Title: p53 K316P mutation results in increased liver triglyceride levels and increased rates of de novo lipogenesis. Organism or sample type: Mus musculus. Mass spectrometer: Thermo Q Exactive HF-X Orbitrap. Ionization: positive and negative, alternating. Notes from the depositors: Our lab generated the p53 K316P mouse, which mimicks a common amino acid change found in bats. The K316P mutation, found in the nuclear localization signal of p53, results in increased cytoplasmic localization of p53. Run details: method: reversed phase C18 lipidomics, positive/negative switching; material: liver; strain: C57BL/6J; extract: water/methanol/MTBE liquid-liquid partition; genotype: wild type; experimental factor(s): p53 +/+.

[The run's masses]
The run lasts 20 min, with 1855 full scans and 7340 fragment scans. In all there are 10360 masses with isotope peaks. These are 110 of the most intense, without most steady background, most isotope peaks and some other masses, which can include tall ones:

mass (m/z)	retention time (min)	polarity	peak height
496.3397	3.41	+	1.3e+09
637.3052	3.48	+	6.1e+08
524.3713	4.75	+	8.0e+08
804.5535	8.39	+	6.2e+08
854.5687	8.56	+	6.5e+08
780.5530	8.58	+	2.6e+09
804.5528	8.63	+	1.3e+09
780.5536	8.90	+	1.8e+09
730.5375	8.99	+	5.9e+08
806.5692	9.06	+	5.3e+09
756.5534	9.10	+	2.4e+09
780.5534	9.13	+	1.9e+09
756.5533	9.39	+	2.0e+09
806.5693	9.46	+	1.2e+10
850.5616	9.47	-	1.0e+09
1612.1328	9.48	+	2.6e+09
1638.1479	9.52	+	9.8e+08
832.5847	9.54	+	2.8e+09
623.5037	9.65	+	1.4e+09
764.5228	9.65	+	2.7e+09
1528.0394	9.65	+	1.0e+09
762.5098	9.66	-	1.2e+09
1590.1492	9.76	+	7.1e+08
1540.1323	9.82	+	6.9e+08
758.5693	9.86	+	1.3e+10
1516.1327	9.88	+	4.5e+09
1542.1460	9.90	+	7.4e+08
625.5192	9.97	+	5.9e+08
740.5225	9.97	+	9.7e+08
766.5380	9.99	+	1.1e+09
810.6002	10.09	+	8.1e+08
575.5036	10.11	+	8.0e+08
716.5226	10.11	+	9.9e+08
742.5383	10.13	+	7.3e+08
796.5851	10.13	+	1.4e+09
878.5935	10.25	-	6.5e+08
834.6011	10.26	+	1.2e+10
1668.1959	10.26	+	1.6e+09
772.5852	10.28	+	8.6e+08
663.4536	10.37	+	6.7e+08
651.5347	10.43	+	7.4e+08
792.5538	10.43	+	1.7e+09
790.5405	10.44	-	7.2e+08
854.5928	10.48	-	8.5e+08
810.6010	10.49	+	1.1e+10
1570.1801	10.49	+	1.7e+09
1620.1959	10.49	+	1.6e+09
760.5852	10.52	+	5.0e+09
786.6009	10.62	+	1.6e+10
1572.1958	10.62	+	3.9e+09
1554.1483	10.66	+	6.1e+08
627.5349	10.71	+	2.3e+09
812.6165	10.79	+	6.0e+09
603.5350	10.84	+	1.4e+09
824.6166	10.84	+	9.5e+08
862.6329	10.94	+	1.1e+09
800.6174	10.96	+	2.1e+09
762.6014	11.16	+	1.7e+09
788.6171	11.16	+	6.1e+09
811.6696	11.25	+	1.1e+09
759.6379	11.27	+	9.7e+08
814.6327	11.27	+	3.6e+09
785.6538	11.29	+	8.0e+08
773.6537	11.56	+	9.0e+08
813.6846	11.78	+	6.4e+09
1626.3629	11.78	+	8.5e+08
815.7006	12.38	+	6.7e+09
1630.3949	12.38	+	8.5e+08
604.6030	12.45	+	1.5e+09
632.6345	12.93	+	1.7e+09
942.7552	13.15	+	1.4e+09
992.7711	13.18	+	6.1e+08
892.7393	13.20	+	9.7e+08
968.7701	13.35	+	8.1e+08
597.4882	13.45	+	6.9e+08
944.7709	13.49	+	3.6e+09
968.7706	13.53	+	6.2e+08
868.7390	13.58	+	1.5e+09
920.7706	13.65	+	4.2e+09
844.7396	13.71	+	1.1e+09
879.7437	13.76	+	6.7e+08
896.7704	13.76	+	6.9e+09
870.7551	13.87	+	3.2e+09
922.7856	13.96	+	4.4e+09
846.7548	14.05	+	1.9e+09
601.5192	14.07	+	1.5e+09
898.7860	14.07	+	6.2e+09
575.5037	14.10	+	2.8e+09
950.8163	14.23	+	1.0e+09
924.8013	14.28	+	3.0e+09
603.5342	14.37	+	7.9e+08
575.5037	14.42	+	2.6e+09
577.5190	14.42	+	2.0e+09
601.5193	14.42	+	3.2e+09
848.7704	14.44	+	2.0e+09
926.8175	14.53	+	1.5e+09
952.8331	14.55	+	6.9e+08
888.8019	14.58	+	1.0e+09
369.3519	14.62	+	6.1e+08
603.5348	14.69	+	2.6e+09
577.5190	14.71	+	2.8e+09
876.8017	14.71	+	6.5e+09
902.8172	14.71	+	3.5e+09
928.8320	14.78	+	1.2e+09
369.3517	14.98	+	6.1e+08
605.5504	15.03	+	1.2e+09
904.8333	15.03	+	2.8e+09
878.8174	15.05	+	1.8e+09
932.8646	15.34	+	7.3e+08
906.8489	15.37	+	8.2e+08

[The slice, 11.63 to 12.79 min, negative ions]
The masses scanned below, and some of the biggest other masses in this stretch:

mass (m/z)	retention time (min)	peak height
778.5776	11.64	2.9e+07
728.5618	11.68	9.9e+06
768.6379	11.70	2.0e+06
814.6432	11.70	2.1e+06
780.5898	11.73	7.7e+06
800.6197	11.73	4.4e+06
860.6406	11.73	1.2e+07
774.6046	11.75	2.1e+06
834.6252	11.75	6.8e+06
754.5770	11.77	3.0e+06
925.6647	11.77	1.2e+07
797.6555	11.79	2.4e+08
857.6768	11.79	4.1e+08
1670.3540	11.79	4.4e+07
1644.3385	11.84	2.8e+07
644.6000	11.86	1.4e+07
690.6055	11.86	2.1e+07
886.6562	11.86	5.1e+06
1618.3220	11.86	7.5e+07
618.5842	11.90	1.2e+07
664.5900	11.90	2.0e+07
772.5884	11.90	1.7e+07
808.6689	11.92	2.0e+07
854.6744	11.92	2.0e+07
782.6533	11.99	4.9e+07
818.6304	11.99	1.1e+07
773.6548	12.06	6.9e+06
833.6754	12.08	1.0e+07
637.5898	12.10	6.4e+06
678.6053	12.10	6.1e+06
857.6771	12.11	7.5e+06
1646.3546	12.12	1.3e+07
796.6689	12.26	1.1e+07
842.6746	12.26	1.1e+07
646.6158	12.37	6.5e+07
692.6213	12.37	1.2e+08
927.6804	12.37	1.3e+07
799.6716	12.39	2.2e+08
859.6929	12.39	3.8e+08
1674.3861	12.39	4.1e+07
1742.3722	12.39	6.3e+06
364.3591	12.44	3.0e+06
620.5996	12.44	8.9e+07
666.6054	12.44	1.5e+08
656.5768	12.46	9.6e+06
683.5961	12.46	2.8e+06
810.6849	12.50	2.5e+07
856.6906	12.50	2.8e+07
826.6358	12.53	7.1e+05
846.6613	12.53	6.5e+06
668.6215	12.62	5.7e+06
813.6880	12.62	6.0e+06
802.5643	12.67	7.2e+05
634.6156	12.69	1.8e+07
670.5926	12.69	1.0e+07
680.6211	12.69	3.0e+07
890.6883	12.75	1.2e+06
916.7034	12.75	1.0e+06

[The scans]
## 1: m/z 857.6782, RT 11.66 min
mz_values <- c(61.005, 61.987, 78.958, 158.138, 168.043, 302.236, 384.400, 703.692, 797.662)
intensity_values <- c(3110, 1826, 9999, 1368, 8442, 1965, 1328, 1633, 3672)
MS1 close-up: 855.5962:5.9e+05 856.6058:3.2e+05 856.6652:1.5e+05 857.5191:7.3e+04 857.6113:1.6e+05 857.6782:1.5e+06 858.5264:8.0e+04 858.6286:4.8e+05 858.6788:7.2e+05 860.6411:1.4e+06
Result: SM 42:2;O2, C47H93N2O6P, [M+HCOO]-; sphingomyelin by its class-specific fragments. Only the total of carbons and double bonds is known.
Peaks:
302.236: C16H32NO4-
168.043: C4H11NO4P-

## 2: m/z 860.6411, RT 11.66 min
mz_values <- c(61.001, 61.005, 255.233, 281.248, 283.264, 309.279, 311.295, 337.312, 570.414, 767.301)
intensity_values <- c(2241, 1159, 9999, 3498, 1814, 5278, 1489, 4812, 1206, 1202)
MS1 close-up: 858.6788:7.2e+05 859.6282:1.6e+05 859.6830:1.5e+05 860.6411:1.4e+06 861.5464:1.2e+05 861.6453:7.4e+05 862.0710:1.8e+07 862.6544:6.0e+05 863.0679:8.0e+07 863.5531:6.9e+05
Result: Tentative composition C47H91NO10P-. Another ion of the same compound would help confirm this.

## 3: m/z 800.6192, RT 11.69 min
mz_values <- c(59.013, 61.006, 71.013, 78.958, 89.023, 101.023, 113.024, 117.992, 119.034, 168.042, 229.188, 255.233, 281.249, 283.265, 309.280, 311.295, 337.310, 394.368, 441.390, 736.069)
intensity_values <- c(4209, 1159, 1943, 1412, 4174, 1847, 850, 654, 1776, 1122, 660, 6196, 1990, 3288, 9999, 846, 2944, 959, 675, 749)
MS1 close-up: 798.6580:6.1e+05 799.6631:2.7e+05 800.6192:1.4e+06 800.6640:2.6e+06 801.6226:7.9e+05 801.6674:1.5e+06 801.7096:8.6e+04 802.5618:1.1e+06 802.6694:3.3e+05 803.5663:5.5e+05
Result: Likely formula C45H88NO8P ([M-H]-, ion C45H87NO8P-). The spectrum may be mixed.

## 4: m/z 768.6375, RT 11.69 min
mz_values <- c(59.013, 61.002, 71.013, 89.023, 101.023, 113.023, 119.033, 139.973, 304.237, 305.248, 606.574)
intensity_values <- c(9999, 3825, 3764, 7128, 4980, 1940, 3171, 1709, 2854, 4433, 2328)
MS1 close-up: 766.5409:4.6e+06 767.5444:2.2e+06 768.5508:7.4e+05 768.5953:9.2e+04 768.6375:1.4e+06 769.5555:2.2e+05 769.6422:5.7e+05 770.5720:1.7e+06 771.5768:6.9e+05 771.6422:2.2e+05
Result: Tentative composition C45H86NO8-. Another ion of the same compound would help confirm this.

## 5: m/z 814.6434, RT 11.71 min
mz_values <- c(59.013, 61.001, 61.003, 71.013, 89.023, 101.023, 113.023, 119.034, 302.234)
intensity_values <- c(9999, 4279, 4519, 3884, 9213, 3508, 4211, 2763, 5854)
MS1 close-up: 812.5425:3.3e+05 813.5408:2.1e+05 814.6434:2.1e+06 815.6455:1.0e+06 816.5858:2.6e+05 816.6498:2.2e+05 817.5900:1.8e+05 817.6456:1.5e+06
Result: Tentative composition C46H88NO10-. Another ion of the same compound would help confirm this.

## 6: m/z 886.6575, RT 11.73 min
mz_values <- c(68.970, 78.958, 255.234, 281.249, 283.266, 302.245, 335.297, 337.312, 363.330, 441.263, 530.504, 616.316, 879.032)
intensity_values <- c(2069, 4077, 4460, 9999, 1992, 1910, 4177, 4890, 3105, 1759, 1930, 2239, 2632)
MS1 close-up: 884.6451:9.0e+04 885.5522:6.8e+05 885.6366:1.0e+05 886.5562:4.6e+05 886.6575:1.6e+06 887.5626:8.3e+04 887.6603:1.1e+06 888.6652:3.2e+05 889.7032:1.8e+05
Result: Tentative composition C49H93NO10P-. This scan alone may not settle the call. Estimated probability 0.80.
Peaks:
441.263: C20H42O8P-
337.312: C22H41O2-
335.297: C22H39O2-
283.266: C18H35O2-
281.249: C18H33O2-
255.234: C16H31O2-

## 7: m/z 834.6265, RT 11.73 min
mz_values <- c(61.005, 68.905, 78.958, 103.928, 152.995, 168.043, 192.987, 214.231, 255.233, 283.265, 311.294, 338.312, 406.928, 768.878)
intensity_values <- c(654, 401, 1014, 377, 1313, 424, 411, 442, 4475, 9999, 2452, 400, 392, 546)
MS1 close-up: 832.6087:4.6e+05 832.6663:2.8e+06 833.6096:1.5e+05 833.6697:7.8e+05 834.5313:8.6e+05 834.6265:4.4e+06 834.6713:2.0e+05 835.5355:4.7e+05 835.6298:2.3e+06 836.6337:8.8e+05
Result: Probably PC 36:0, C44H88NO8P, as [M+HCOO]-. Estimated probability 0.79.
Peaks:
283.265: C18H35O2-
255.233: C16H31O2-
168.043: C4H11NO4P-

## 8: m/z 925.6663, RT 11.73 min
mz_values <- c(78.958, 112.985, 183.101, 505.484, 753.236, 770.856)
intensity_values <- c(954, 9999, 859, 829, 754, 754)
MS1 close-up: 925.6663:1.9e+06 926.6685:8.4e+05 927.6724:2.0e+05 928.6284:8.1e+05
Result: Elutes with scan 1, and together they fit one molecule, C47H93N2O6P, as [M+HCOO]- there and [M+HCOO+HCOONa]- here. The ion is then C49H95N2NaO10P-.

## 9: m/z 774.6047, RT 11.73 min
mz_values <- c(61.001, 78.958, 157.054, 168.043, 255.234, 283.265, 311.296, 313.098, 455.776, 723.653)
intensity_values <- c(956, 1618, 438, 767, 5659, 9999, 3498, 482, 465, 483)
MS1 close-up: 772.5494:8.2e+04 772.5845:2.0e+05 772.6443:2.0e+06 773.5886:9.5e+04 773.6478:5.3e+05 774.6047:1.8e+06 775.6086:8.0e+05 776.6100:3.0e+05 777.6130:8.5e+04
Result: Likely formula C43H86NO8P ([M-H]-, ion C43H85NO8P-). Estimated probability 0.90. Class: Glycerophospholipids.
Peaks:
311.296: C20H39O2-
283.265: C18H35O2-
255.234: C16H31O2-

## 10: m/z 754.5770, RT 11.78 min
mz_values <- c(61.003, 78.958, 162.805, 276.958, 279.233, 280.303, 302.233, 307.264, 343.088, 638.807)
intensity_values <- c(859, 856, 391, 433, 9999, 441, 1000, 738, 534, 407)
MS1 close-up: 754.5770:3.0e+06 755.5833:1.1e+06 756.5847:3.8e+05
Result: Probably PE O-38:3, C43H82NO7P, as [M-H]-. This scan alone may not settle the call. Estimated probability 0.75.
Peaks:
279.233: C18H31O2-

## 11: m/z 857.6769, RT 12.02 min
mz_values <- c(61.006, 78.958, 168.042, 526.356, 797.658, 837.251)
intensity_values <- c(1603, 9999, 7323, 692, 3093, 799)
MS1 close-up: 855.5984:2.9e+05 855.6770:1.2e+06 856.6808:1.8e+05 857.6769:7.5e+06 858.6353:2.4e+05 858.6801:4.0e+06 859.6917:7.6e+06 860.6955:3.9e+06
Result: [M+HCOO]- of SM 42:2;O2, C47H93N2O6P (rule-based lipid annotation).
Peaks:
797.658: C46H90N2O6P- loss of C2H4O2
168.042: C8H8O4-•

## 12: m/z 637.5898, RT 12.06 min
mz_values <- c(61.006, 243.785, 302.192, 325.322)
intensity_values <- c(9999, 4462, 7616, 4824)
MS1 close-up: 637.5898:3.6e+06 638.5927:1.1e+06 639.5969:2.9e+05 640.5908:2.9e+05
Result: Tentative composition C39H77N2O4-. Much of the strong signal is not assigned to this ion.

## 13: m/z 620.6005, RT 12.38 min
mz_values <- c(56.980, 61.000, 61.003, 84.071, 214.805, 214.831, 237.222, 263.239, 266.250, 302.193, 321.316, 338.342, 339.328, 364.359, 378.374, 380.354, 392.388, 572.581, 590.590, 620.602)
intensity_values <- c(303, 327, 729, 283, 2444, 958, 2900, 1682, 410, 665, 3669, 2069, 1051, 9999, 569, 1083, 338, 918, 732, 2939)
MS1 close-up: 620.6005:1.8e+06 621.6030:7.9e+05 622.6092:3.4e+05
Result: Tentatively the lipid Cer 40:1;O2 (C40H79NO3, [M-H]-). Another ion of the same compound would help confirm this. Estimated probability 0.69.
Peaks:
620.602: C40H78NO3- (precursor)
590.590: C39H76NO2- loss of CH2O
572.581: C39H74NO- loss of CH4O2
380.354: C24H46NO2-
364.359: C24H46NO-
339.328: C22H43O2-
266.250: C17H32NO-
263.239: C18H31O-

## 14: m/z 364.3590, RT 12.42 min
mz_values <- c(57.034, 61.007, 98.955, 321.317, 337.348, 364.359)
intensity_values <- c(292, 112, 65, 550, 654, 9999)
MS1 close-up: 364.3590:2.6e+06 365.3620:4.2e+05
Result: Comes out with scan 13, which has this ion among its fragments, so it may be a piece broken off in the ion source. Without that clue: Likely formula C24H47NO ([M-H]-, ion C24H46NO-). Estimated probability 0.76.
Peaks:
364.359: C24H46NO- (precursor)
337.348: C23H45O- loss of HCN
321.317: C22H41O- loss of C2H5N

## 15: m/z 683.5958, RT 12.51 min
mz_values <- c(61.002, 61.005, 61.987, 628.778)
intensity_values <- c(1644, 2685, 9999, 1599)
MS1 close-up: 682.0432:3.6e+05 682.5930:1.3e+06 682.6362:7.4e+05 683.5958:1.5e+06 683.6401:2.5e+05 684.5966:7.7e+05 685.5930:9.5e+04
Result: Comes out with scan 13, and together they fit one molecule, C40H79NO3, as [M-H]- there and [M+NO3]- here. Without that clue: Reads as inorganic or metal-containing ion. Estimated probability 0.65.

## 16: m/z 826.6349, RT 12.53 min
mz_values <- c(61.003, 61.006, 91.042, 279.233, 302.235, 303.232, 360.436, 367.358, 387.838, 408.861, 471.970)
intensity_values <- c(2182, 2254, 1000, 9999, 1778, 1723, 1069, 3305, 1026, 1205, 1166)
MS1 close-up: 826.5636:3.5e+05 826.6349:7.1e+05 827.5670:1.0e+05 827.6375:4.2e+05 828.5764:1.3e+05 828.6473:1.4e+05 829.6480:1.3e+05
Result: Likely formula C47H90NO8P ([M-H]-, ion C47H89NO8P-).

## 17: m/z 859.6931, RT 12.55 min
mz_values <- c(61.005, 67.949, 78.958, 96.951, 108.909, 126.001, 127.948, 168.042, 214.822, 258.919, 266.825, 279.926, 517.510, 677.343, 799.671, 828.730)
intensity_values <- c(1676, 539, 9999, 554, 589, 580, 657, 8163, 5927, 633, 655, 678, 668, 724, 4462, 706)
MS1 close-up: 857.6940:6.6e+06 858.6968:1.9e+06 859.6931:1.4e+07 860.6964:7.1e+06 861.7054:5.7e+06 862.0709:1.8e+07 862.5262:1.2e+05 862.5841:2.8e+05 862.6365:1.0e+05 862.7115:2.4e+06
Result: Level 3: SM 42:1;O2 | C47H95N2O6P | [M+HCOO]-.
Peaks:
799.671: C46H92N2O6P- loss of C2H4O2

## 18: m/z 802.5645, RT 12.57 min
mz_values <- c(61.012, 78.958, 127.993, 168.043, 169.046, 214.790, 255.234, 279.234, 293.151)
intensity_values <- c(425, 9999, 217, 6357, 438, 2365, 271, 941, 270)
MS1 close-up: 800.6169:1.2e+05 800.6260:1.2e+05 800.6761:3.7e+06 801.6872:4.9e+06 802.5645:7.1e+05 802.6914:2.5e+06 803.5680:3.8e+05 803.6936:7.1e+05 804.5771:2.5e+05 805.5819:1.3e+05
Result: Tentative composition C43H81NO10P-. The spectrum may be mixed.

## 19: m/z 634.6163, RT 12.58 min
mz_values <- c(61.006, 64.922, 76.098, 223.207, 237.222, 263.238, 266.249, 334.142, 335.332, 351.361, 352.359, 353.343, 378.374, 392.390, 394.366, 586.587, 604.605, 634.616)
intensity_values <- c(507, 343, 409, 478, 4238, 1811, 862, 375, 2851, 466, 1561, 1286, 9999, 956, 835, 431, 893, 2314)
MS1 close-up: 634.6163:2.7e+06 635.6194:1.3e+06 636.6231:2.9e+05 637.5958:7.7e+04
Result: Likely formula C41H81NO3 ([M-H]-, ion C41H80NO3-). Estimated probability 0.98. Class: Sphingolipids.
Peaks:
634.616: C41H80NO3- (precursor)
604.605: C40H78NO2- loss of CH2O
392.390: C26H50NO-
378.374: C25H48NO-
353.343: C23H45O2-
352.359: C23H46NO-
266.249: C17H32NO-
263.238: C18H31O-
223.207: C15H27O-

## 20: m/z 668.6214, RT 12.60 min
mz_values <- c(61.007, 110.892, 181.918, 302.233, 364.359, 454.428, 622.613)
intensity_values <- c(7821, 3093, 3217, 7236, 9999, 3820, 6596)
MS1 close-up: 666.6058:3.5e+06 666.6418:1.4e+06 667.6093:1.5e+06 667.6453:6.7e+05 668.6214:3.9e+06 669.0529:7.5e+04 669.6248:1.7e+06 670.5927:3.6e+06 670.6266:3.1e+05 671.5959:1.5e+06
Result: Tentative composition C41H82NO5-.

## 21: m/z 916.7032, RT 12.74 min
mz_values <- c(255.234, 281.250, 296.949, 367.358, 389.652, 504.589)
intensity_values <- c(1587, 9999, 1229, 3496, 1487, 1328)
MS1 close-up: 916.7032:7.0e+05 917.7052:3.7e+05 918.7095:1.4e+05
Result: Tentative composition C51H99NO10P-. Estimated probability 0.90. Class: Glycerophospholipids. This scan alone may not settle the call.
Peaks:
281.250: C18H33O2-
255.234: C16H31O2-

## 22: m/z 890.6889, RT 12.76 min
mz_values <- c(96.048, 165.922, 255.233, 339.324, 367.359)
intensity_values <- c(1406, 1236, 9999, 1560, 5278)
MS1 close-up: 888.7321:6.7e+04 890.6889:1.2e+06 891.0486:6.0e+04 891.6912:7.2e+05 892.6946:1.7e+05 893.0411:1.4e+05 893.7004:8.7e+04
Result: Likely formula C48H96NO8P ([M+HCOO]-, ion C49H97NO10P-). Estimated probability 0.73. Class: Glycerophospholipids. This scan alone may not settle the call.
Peaks:
367.359: C24H47O2-
255.233: C16H31O2-

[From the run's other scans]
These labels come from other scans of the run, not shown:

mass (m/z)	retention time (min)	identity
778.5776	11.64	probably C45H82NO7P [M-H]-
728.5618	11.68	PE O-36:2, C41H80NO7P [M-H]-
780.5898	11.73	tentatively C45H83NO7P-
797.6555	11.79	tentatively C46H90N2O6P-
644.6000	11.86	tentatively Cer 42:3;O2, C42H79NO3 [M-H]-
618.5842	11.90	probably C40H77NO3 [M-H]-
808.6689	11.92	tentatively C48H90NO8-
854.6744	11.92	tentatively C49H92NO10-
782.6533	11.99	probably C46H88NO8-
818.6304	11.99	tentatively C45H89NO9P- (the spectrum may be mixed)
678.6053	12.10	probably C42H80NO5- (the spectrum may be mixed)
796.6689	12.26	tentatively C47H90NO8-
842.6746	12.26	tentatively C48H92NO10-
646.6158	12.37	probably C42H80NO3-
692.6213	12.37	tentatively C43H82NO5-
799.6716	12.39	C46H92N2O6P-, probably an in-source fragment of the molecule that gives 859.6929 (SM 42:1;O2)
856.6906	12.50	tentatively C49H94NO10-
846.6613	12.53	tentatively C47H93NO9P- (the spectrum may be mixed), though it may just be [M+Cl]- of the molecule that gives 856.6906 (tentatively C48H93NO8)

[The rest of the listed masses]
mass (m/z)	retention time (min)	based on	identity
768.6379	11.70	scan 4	tentatively C45H86NO8-
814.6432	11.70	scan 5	tentatively C46H88NO10-
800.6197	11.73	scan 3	probably C45H88NO8P [M-H]- (the spectrum may be mixed)
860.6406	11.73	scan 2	tentatively C47H91NO10P-
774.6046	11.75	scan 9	probably C43H86NO8P [M-H]-
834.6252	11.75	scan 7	likely PC 36:0, C44H88NO8P [M+HCOO]-
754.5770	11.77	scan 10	likely PE O-38:3, C43H82NO7P [M-H]-
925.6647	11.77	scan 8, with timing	probably [M+HCOO+HCOONa]- of the molecule that gives 857.6768 (SM 42:2;O2)
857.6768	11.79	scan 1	SM 42:2;O2, C47H93N2O6P [M+HCOO]-
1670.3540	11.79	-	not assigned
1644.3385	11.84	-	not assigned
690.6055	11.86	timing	probably [M+HCOO]- of the molecule that gives 644.6000 (tentatively Cer 42:3;O2)
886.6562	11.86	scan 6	tentatively C49H93NO10P-
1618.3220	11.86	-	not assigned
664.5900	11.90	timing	probably [M+HCOO]- of the molecule that gives 618.5842 (C40H77NO3)
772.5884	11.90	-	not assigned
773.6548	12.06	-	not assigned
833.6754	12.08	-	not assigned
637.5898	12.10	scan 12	tentatively C39H77N2O4- (the spectrum may be mixed)
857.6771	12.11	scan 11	SM 42:2;O2, C47H93N2O6P [M+HCOO]-
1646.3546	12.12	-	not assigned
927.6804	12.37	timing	probably [M+HCOO+HCOONa]- of the molecule that gives 859.6929 (SM 42:1;O2)
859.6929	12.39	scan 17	SM 42:1;O2, C47H95N2O6P [M+HCOO]-
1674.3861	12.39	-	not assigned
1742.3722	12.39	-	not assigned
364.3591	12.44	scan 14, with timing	C24H46NO-, probably an in-source fragment of the molecule that gives 620.5996 (tentatively Cer 40:1;O2)
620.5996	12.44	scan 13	tentatively Cer 40:1;O2, C40H79NO3 [M-H]-
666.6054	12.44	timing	probably [M+HCOO]- of the molecule that gives 620.5996 (tentatively Cer 40:1;O2)
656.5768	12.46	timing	probably [M+Cl]- of the molecule that gives 620.5996 (tentatively Cer 40:1;O2)
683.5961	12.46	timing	probably [M+NO3]- of the molecule that gives 620.5996 (tentatively Cer 40:1;O2)
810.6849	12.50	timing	probably [M-H]- of the molecule that gives 856.6906 (tentatively C48H93NO8)
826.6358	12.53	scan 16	probably C47H90NO8P [M-H]-
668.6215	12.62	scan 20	tentatively C41H82NO5-
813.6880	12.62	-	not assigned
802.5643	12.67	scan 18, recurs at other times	tentatively C43H81NO10P- (the spectrum may be mixed) (perhaps background, or a peak's tail)
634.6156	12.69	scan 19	probably C41H81NO3 [M-H]-
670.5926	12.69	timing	probably [M+Cl]- of the molecule that gives 634.6156 (C41H81NO3)
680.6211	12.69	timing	probably [M+HCOO]- of the molecule that gives 634.6156 (C41H81NO3)
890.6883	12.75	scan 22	probably C48H96NO8P [M+HCOO]-
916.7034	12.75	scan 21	tentatively C51H99NO10P-

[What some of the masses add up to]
- At 11.79 min, 2 masses probably come from one molecule, SM 42:2;O2 (C47H93N2O6P): 857.6768 [M+HCOO]- and 925.6647 [M+HCOO+HCOONa]-.
- At 11.86 min, 2 masses probably come from one molecule, tentatively Cer 42:3;O2 (C42H79NO3): 644.6000 [M-H]- and 690.6055 [M+HCOO]-.
- At 11.90 min, 2 masses probably come from one molecule, C40H77NO3: 618.5842 [M-H]- and 664.5900 [M+HCOO]-.
- At 12.39 min, 3 masses probably come from one molecule, SM 42:1;O2 (C47H95N2O6P): 859.6929 [M+HCOO]-, 927.6804 [M+HCOO+HCOONa]- and 799.6716 fragment.
- At 12.44 min, 5 masses probably come from one molecule, tentatively Cer 40:1;O2 (C40H79NO3): 620.5996 [M-H]-, 666.6054 [M+HCOO]-, 656.5768 [M+Cl]-, 683.5961 [M+NO3]- and 364.3591 fragment.
- At 12.50 min, 2 masses probably come from one molecule, C48H93NO8: 856.6906 [M+HCOO]- and 810.6849 [M-H]-.
- At 12.69 min, 3 masses probably come from one molecule, C41H81NO3: 634.6156 [M-H]-, 680.6211 [M+HCOO]- and 670.5926 [M+Cl]-.